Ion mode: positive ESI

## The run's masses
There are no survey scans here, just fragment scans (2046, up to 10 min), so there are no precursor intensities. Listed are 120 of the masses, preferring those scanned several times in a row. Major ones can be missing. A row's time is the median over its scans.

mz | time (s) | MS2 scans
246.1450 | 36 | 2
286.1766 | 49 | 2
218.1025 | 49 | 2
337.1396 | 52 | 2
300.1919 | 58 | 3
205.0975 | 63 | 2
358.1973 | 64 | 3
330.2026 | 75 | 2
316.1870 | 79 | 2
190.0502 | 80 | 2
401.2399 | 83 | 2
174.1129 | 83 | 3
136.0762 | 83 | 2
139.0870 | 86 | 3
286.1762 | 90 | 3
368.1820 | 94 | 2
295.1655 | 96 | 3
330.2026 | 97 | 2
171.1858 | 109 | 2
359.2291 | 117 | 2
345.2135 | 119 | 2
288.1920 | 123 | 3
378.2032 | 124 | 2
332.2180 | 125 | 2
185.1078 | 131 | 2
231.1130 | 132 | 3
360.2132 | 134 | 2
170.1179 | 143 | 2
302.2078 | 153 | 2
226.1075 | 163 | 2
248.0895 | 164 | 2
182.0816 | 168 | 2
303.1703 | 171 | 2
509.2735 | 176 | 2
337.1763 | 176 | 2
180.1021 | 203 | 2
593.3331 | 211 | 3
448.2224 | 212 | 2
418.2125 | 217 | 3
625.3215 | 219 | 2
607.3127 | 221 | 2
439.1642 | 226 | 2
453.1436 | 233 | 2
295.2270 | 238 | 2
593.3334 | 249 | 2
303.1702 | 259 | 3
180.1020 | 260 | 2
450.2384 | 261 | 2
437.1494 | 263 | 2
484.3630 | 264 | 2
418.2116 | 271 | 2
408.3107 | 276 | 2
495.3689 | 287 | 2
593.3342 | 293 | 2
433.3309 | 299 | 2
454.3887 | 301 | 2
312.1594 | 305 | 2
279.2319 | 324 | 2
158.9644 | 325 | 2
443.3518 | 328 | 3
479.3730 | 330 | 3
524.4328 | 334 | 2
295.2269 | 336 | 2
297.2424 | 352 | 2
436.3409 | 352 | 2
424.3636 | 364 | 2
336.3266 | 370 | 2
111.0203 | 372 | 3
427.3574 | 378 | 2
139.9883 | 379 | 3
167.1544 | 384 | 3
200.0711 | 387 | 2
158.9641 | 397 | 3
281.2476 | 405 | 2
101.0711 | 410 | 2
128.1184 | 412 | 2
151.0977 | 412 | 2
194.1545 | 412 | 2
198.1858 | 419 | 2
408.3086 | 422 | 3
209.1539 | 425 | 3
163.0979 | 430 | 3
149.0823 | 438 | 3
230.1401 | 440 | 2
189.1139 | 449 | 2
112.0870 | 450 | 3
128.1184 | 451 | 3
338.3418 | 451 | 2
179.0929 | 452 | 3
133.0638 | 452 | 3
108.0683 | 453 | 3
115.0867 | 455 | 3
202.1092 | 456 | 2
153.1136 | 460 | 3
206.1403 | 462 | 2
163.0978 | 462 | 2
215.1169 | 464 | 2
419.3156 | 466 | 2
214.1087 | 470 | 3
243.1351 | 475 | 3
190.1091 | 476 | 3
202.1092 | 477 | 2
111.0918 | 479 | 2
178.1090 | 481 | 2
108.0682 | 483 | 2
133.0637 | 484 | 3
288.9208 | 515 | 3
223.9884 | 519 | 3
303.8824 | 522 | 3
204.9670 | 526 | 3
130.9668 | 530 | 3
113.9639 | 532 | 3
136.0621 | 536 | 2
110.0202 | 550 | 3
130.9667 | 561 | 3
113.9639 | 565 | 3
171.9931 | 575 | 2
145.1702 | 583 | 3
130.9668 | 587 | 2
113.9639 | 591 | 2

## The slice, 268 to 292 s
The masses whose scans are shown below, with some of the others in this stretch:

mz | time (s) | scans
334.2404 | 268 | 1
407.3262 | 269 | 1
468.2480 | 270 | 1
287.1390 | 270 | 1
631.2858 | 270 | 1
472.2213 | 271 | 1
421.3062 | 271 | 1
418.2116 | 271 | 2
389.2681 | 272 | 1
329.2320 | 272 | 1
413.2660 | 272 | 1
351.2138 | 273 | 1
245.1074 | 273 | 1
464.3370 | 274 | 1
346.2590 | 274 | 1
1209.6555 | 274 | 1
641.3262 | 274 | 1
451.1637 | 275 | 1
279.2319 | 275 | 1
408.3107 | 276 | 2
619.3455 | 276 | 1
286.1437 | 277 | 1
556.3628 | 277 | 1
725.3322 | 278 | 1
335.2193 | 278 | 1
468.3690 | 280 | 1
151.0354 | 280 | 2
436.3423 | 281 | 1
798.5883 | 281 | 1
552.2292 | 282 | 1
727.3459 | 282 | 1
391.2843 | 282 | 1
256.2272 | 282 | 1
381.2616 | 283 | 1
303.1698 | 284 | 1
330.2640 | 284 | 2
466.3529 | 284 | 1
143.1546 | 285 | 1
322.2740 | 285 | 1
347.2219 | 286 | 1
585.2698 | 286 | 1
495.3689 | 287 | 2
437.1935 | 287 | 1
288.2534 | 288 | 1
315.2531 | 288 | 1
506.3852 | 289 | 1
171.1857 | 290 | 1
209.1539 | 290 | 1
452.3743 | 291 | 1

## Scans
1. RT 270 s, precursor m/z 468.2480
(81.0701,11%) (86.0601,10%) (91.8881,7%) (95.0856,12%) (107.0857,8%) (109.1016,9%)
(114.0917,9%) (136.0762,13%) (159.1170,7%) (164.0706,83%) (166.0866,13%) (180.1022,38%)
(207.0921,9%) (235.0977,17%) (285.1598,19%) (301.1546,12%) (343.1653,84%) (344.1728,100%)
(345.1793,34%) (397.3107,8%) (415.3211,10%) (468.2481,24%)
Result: Fragments with one fitting formula: 166.0866 C9H12NO2+, 159.1170 C12H15+, 136.0762 C8H10NO+, 114.0917 C6H12NO+, 109.1016 C8H13+, 107.0857 C8H11+, 95.0856 C7H11+, 86.0601 C4H8NO+, 81.0701 C6H9+. No formula scored well. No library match.

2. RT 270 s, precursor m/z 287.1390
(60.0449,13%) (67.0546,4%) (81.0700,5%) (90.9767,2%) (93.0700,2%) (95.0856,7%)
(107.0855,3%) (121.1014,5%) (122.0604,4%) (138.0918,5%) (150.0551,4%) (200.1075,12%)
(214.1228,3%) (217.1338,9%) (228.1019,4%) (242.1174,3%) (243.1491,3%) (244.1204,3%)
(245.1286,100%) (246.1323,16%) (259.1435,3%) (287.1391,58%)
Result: Tentative composition C16H19N2O3+.
Annotated peaks: 60.0449 = C2H6NO+; 81.0700 = C6H9+; 95.0856 = C7H11+; 121.1014 = C9H13+; 122.0604 = C7H8NO+; 138.0918 = C8H12NO+; 200.1075 = C13H14NO+ loss of C3H5NO2; 217.1338 = C13H17N2O+ loss of C3H2O2; 245.1286 = C14H17N2O2+ loss of C2H2O; 287.1391 = precursor

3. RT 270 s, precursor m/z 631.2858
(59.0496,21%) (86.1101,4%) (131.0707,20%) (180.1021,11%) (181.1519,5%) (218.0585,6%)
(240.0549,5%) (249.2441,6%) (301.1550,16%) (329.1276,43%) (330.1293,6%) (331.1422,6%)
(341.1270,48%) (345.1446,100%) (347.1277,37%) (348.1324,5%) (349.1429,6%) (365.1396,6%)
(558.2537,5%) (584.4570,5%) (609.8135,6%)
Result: Fragments with one fitting formula: 131.0707 C6H11O3+, 59.0496 C3H7O+. No formula scored well. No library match.

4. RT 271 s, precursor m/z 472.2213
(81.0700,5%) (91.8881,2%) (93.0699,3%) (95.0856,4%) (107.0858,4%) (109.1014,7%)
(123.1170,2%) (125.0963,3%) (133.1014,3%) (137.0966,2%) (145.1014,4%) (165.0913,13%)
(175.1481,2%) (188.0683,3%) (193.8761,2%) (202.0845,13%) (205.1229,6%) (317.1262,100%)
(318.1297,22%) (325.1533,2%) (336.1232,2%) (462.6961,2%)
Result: Fragments with one fitting formula: 165.0913 C10H13O2+, 109.1014 C8H13+. No formula scored well. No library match.

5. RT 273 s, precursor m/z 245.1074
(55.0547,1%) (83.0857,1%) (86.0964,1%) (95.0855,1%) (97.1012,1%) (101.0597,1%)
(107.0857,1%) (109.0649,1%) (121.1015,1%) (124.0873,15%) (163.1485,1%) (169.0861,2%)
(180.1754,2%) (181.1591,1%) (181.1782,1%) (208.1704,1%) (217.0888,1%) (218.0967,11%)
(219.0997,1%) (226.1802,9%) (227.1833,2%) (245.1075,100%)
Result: Tentative composition C17H13N2+. The call may need more than this one scan.

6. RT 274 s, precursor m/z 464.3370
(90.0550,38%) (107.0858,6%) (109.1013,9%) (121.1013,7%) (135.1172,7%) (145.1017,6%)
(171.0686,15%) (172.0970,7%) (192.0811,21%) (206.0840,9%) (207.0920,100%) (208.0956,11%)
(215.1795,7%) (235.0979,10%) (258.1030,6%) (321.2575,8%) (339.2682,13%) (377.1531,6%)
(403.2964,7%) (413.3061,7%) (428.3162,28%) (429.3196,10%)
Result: Tentative composition C27H46NO5+. A better scan would help confirm this.

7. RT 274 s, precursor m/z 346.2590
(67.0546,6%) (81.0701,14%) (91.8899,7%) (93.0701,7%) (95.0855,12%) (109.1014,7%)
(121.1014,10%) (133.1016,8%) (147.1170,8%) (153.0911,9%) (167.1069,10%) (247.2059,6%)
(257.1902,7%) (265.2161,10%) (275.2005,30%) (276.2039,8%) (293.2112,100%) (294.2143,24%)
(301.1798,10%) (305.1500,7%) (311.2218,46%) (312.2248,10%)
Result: Likely formula C18H32O5 ([M+NH4]+, ion C18H36NO5+). Class: Fatty Acyls.
Annotated peaks: 67.0546 = C5H7+; 81.0701 = C6H9+; 93.0701 = C7H9+; 95.0855 = C7H11+; 109.1014 = C8H13+; 121.1014 = C9H13+; 133.1016 = C10H13+; 147.1170 = C11H15+; 153.0911 = C9H13O2+; 167.1069 = C10H15O2+; 247.2059 = C17H27O+; 257.1902 = C18H25O+; 265.2161 = C17H29O2+; 275.2005 = C18H27O2+; 293.2112 = C18H29O3+ loss of 2 H2O + NH3; 311.2218 = C18H31O4+ loss of H2O + NH3

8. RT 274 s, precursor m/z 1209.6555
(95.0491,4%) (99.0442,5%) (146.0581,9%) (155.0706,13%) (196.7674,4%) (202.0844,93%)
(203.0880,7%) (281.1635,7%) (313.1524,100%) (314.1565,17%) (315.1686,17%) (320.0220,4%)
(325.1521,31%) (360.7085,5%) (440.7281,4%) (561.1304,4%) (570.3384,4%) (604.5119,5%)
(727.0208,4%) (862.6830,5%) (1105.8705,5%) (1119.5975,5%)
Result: Fragments with one fitting formula: 155.0706 C8H11O3+, 99.0442 C5H7O2+. No formula scored well. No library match.

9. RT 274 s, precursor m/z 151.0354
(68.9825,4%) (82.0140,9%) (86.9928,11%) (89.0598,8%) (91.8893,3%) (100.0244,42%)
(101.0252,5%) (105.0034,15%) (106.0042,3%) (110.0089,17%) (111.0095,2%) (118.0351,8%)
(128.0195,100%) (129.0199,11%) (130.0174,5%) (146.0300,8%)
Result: Reads as magnesium adduct ion (MgC5H7N2O2+).

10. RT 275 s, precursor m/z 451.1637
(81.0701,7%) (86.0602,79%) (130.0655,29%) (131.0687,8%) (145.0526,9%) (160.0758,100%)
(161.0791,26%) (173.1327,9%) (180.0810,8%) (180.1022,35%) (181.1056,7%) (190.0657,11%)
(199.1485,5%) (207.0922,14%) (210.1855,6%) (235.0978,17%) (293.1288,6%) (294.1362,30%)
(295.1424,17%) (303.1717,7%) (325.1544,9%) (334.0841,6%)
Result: Fragments with one fitting formula: 173.1327 C13H17+, 130.0655 C9H8N+, 86.0602 C4H8NO+, 81.0701 C6H9+. Tentative formulas, best first: C21H28N2O7P+ 0.11. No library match.

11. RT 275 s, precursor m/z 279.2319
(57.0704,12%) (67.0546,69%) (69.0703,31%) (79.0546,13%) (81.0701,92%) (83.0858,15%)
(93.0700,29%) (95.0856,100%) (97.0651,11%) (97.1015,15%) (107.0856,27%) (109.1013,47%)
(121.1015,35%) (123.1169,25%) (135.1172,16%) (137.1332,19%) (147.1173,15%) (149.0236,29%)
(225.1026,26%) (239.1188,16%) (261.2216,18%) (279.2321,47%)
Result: The ion is C18H31O2+. Class: Fatty Acyls.
Annotated peaks: 57.0704 = C4H9+; 67.0546 = C5H7+; 69.0703 = C5H9+; 79.0546 = C6H7+; 81.0701 = C6H9+; 83.0858 = C6H11+; 93.0700 = C7H9+; 95.0856 = C7H11+; 97.0651 = C6H9O+; 97.1015 = C7H13+; 107.0856 = C8H11+; 109.1013 = C8H13+; 121.1015 = C9H13+; 123.1169 = C9H15+; 135.1172 = C10H15+; 137.1332 = C10H17+; 147.1173 = C11H15+; 261.2216 = C18H29O+ loss of H2O; 279.2321 = precursor

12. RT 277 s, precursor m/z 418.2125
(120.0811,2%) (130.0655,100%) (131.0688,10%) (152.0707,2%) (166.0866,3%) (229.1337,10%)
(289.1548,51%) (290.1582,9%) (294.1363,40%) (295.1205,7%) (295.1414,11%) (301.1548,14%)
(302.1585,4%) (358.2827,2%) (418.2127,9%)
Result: Likely formula C25H27N3O3 ([M+H]+, ion C25H28N3O3+).
Annotated peaks: 130.0655 = C9H8N+; 229.1337 = C14H17N2O+; 289.1548 = C16H21N2O3+; 294.1363 = C18H18N2O2+•; 301.1548 = C17H21N2O3+; 418.2127 = precursor

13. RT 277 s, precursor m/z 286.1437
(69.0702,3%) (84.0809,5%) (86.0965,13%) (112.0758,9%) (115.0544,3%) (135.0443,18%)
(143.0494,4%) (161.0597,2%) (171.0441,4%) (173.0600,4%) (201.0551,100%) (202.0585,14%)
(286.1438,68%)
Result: [M+H]+, C17H19NO3, O=C(C=CC=Cc1ccc2c(c1)OCO2)N1CCCCC1, Piperine [level 2]. Class: Alkaloids and derivatives.
Annotated peaks: 69.0702 = C5H9+; 84.0809 = C5H10N+ tetrahydropyridinium (piperidine type); 86.0965 = C5H12N+; 112.0758 = C6H10NO+; 115.0544 = C9H7+; 135.0443 = C8H7O2+; 143.0494 = C10H7O+; 171.0441 = C11H7O2+; 173.0600 = C11H9O2+; 201.0551 = C12H9O3+ loss of C5H11N; 286.1438 = precursor

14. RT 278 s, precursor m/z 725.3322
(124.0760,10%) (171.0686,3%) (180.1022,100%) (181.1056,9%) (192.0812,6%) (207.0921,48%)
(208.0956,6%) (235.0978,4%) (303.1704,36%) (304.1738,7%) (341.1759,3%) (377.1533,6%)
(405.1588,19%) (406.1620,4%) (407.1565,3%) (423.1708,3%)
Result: Fragments with one fitting formula: 124.0760 C7H10NO+. No formula scored well. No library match.

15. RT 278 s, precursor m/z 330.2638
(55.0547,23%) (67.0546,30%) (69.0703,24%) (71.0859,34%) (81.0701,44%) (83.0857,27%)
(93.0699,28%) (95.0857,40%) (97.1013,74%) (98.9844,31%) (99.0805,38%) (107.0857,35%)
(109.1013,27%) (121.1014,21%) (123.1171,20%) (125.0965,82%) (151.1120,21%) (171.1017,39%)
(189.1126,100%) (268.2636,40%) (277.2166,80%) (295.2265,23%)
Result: The ion is C18H36NO4+. Class: Fatty Acyls.
Annotated peaks: 55.0547 = C4H7+; 67.0546 = C5H7+; 69.0703 = C5H9+; 71.0859 = C5H11+; 81.0701 = C6H9+; 83.0857 = C6H11+; 93.0699 = C7H9+; 95.0857 = C7H11+; 97.1013 = C7H13+; 99.0805 = C6H11O+; 107.0857 = C8H11+; 109.1013 = C8H13+; 121.1014 = C9H13+; 123.1171 = C9H15+; 125.0965 = C8H13O+; 151.1120 = C10H15O+; 171.1017 = C9H15O3+; 189.1126 = C9H17O4+; 268.2636 = C17H34NO+ loss of CH2O3; 277.2166 = C18H29O2+ loss of 2 H2O + NH3; 295.2265 = C18H31O3+ loss of H2O + NH3

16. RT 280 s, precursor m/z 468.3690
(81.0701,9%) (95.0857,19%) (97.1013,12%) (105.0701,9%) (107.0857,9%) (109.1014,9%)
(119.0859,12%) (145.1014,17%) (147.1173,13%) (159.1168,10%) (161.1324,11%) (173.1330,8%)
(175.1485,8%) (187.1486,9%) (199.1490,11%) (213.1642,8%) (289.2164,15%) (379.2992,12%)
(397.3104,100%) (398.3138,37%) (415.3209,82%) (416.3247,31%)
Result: Likely trihydroxycholestanoic acid, CC(CCCC(C)C1CCC2C3C(O)CC4CC(O)CCC4(C)C3CC(O)C12C)C(=O)O (C27H46O5, [M+NH4]+). Class: Steroids and steroid derivatives.
Structure candidates for C27H46O5 [M+NH4]+, most likely first: trihydroxycholestanoic acid, CC(CCCC(C)C1CCC2C3C(O)CC4CC(O)CCC4(C)C3CC(O)C12C)C(=O)O: 0.76; CC(CCCC(C)C1CC(O)C2C3C(O)CC4CC(O)CCC4(C)C3CCC12C)C(=O)O: 0.03; none of these: 0.21
Annotated peaks: 81.0701 = C6H9+; 95.0857 = C7H11+; 97.1013 = C7H13+; 105.0701 = C8H9+; 107.0857 = C8H11+; 109.1014 = C8H13+; 119.0859 = C9H11+; 145.1014 = C11H13+; 147.1173 = C11H15+; 159.1168 = C12H15+; 161.1324 = C12H17+; 173.1330 = C13H17+; 175.1485 = C13H19+; 187.1486 = C14H19+; 199.1490 = C15H19+; 213.1642 = C16H21+; 379.2992 = C27H39O+; 397.3104 = C27H41O2+; 415.3209 = C27H43O3+ loss of 2 H2O + NH3

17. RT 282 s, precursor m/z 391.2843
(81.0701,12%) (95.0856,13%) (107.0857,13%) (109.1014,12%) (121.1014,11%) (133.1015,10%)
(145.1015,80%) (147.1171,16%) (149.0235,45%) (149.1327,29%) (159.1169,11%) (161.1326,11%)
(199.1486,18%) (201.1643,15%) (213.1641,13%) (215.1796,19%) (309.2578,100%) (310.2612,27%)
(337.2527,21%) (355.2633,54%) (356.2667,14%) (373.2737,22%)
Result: [M+H]+ of 12-Ketolithocholic acid (C24H38O4); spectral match. CC(CCC(=O)O)C1CCC2C3CCC4CC(O)CCC4(C)C3CC(=O)C12C. Compound class: Lipids and lipid-like molecules / Steroids and steroid derivatives.
Annotated peaks: 81.0701 = C6H9+; 95.0856 = C7H11+; 107.0857 = C8H11+; 109.1014 = C8H13+; 121.1014 = C9H13+; 133.1015 = C10H13+; 145.1015 = C11H13+; 147.1171 = C11H15+; 149.1327 = C11H17+; 159.1169 = C12H15+; 161.1326 = C12H17+; 199.1486 = C15H19+; 201.1643 = C15H21+; 213.1641 = C16H21+; 215.1796 = C16H23+; 309.2578 = C23H33+; 337.2527 = C24H33O+ loss of 3 H2O; 355.2633 = C24H35O2+ loss of 2 H2O; 373.2737 = C24H37O3+ loss of H2O

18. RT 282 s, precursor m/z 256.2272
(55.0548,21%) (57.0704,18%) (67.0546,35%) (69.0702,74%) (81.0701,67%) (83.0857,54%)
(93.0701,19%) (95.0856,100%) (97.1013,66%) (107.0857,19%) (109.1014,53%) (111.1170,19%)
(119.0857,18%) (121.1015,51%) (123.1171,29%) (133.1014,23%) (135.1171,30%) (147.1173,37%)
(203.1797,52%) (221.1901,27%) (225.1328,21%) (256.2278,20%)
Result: The ion is C15H30NO2+.
Annotated peaks: 55.0548 = C4H7+; 57.0704 = C4H9+; 67.0546 = C5H7+; 69.0702 = C5H9+; 81.0701 = C6H9+; 83.0857 = C6H11+; 93.0701 = C7H9+; 95.0856 = C7H11+; 97.1013 = C7H13+; 107.0857 = C8H11+; 109.1014 = C8H13+; 111.1170 = C8H15+; 119.0857 = C9H11+; 121.1015 = C9H13+; 123.1171 = C9H15+; 133.1014 = C10H13+; 135.1171 = C10H15+; 203.1797 = C15H23+ loss of 2 H2O + NH3; 221.1901 = C15H25O+ loss of H2O + NH3; 256.2278 = precursor

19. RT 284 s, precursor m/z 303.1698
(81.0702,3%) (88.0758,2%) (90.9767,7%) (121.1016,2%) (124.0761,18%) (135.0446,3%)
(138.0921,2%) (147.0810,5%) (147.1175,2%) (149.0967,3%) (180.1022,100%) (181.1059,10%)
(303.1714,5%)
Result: Tentative composition C17H23N2O3+.
Annotated peaks: 124.0761 = C7H10NO+; 147.0810 = C10H11O+; 180.1022 = C10H14NO2+; 303.1714 = precursor

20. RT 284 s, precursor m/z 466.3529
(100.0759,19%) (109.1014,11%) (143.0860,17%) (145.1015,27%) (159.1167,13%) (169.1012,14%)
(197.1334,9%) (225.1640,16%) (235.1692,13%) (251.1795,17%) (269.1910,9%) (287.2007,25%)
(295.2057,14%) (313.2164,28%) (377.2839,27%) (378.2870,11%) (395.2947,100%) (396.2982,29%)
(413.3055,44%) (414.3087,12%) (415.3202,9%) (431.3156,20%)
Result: Likely formula C27H44O5 ([M+NH4]+, ion C27H48NO5+). Class: Steroids and steroid derivatives.
Structure candidates for C27H44O5 [M+NH4]+, most likely first: 3alpha,12alpha-Dihydroxy-7-oxo-5beta-cholestan-26-oic acid, CC(CCCC(C)C1CCC2C3C(=O)CC4CC(O)CCC4(C)C3CC(O)C12C)C(=O)O: 0.15; CC1(C)CCC(C(C)(O)C2CCC3(O)C4=CCC5CC(O)C(O)CC5(C)C4CCC23C)O1: 0.04; none of these: 0.81
Annotated peaks: 109.1014 = C8H13+; 143.0860 = C11H11+; 145.1015 = C11H13+; 159.1167 = C12H15+; 169.1012 = C13H13+; 197.1334 = C15H17+; 225.1640 = C17H21+; 235.1692 = C15H23O2+; 251.1795 = C19H23+; 377.2839 = C27H37O+; 395.2947 = C27H39O2+; 413.3055 = C27H41O3+ loss of 2 H2O + NH3; 431.3156 = C27H43O4+ loss of H2O + NH3

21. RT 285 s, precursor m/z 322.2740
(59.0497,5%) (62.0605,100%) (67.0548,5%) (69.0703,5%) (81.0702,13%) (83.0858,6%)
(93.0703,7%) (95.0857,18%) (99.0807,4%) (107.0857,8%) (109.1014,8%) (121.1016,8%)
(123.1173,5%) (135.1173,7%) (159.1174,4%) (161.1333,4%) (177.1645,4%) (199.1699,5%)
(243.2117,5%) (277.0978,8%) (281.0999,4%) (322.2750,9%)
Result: [M+H]+ of NAE 18:3, C20H35NO2 (rule-based lipid annotation).
Annotated peaks: 59.0497 = C3H7O+; 62.0605 = C2H8NO+; 67.0548 = C5H7+; 69.0703 = C5H9+; 81.0702 = C6H9+; 83.0858 = C6H11+; 93.0703 = C7H9+; 95.0857 = C7H11+; 99.0807 = C6H11O+; 107.0857 = C8H11+; 109.1014 = C8H13+; 121.1016 = C9H13+; 123.1173 = C9H15+; 135.1173 = C10H15+; 159.1174 = C12H15+; 161.1333 = C12H17+; 177.1645 = C13H21+; 199.1699 = C12H23O2+; 243.2117 = C18H27+; 322.2750 = precursor

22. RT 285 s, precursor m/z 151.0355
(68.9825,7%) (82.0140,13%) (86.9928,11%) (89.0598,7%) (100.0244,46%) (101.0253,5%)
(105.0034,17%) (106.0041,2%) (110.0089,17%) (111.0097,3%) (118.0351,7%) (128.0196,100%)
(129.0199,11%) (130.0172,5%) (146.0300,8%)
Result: Reads as magnesium adduct ion (MgC5H7N2O2+).

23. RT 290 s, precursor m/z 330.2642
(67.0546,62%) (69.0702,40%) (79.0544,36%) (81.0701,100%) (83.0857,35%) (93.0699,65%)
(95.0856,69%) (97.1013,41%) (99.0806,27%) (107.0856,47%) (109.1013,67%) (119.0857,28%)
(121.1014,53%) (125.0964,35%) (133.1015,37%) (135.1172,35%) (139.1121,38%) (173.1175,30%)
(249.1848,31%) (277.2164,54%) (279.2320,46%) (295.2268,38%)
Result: Tentatively CCCCCC1OC1CC1OC1CCCCCCCC(=O)O or a related isomer (C18H32O4, [M+NH4]+).
Structure candidates for C18H32O4 [M+NH4]+, most likely first: CCCCCC1OC1CC1OC1CCCCCCCC(=O)O: 0.34; none of these: 0.66
Annotated peaks: 67.0546 = C5H7+; 69.0702 = C5H9+; 79.0544 = C6H7+; 81.0701 = C6H9+; 83.0857 = C6H11+; 93.0699 = C7H9+; 95.0856 = C7H11+; 97.1013 = C7H13+; 99.0806 = C6H11O+; 107.0856 = C8H11+; 109.1013 = C8H13+; 119.0857 = C9H11+; 121.1014 = C9H13+; 125.0964 = C8H13O+; 133.1015 = C10H13+; 135.1172 = C10H15+; 139.1121 = C9H15O+; 173.1175 = C9H17O3+; 249.1848 = C16H25O2+; 277.2164 = C18H29O2+ loss of 2 H2O + NH3; 295.2268 = C18H31O3+ loss of H2O + NH3

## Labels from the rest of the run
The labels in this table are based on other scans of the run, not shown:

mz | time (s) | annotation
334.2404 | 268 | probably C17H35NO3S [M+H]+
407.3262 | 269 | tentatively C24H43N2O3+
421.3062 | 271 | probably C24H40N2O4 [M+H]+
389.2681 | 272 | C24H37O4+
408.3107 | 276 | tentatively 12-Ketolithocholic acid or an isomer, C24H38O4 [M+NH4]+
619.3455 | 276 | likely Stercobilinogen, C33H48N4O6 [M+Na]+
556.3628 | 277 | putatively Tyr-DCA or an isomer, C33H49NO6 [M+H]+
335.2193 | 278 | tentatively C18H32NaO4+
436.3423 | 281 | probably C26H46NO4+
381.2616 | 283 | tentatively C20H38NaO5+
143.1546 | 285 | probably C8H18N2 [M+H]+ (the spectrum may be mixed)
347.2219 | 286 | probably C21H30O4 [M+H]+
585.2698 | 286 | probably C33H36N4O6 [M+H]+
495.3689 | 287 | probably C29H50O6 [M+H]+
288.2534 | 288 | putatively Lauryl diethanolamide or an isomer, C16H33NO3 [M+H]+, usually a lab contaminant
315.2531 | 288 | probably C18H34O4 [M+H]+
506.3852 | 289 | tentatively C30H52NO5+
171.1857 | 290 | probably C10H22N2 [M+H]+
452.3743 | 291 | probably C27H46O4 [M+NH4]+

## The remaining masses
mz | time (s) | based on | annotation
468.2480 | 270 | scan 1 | unknown
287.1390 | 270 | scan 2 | tentatively C16H19N2O3+
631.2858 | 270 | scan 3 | unknown
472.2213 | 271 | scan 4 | unknown
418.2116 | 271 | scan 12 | probably C25H27N3O3 [M+H]+
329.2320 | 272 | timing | probably [M+H]+ of the molecule that gives 346.2590 (C18H32O5)
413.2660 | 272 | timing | probably [M+Na]+ of the molecule that gives 408.3107 (tentatively 12-Ketolithocholic acid or an isomer)
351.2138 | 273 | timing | probably [M+Na]+ of the molecule that gives 346.2590 (C18H32O5)
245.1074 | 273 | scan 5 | tentatively C17H13N2+
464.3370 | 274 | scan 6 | tentatively C27H46NO5+
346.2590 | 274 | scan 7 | probably C18H32O5 [M+NH4]+
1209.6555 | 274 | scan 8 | unknown
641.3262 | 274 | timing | probably [M+2Na-H]+ of the molecule that gives 619.3455 (likely Stercobilinogen)
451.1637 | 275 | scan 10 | unknown
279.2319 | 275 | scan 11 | C18H31O2+
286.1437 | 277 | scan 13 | putatively Piperine, C17H19NO3 [M+H]+
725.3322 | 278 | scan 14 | unknown
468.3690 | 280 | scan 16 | likely trihydroxycholestanoic acid, C27H46O5 [M+NH4]+
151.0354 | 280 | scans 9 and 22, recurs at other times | probably a magnesium adduct ion (perhaps background, or a peak's tail)
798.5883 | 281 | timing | probably [2M+NH4]+ of the molecule that gives 408.3107 (tentatively 12-Ketolithocholic acid or an isomer)
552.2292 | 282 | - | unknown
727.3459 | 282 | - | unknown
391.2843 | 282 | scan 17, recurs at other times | putatively 12-Ketolithocholic acid, C24H38O4 [M+H]+ (perhaps background, or a peak's tail)
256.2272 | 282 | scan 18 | C15H30NO2+
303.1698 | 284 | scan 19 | tentatively C17H23N2O3+
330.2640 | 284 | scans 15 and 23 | tentatively CCCCCC1OC1CC1OC1CCCCCCCC(=O)O or an isomer, C18H32O4 [M+NH4]+
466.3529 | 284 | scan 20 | probably C27H44O5 [M+NH4]+
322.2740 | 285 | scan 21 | NAE 18:3, C20H35NO2 [M+H]+
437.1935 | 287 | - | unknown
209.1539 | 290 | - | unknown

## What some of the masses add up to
- At 274 s, 3 masses probably come from one molecule, C18H32O5: 346.2590 [M+NH4]+, 329.2320 [M+H]+ and 351.2138 [M+Na]+.
- At 276 s, 3 masses probably come from one molecule, tentatively 12-Ketolithocholic acid or an isomer (C24H38O4): 408.3107 [M+NH4]+, 413.2660 [M+Na]+ and 798.5883 [2M+NH4]+.
- At 276 s, 2 masses probably come from one molecule, likely Stercobilinogen (C33H48N4O6): 619.3455 [M+Na]+ and 641.3262 [M+2Na-H]+.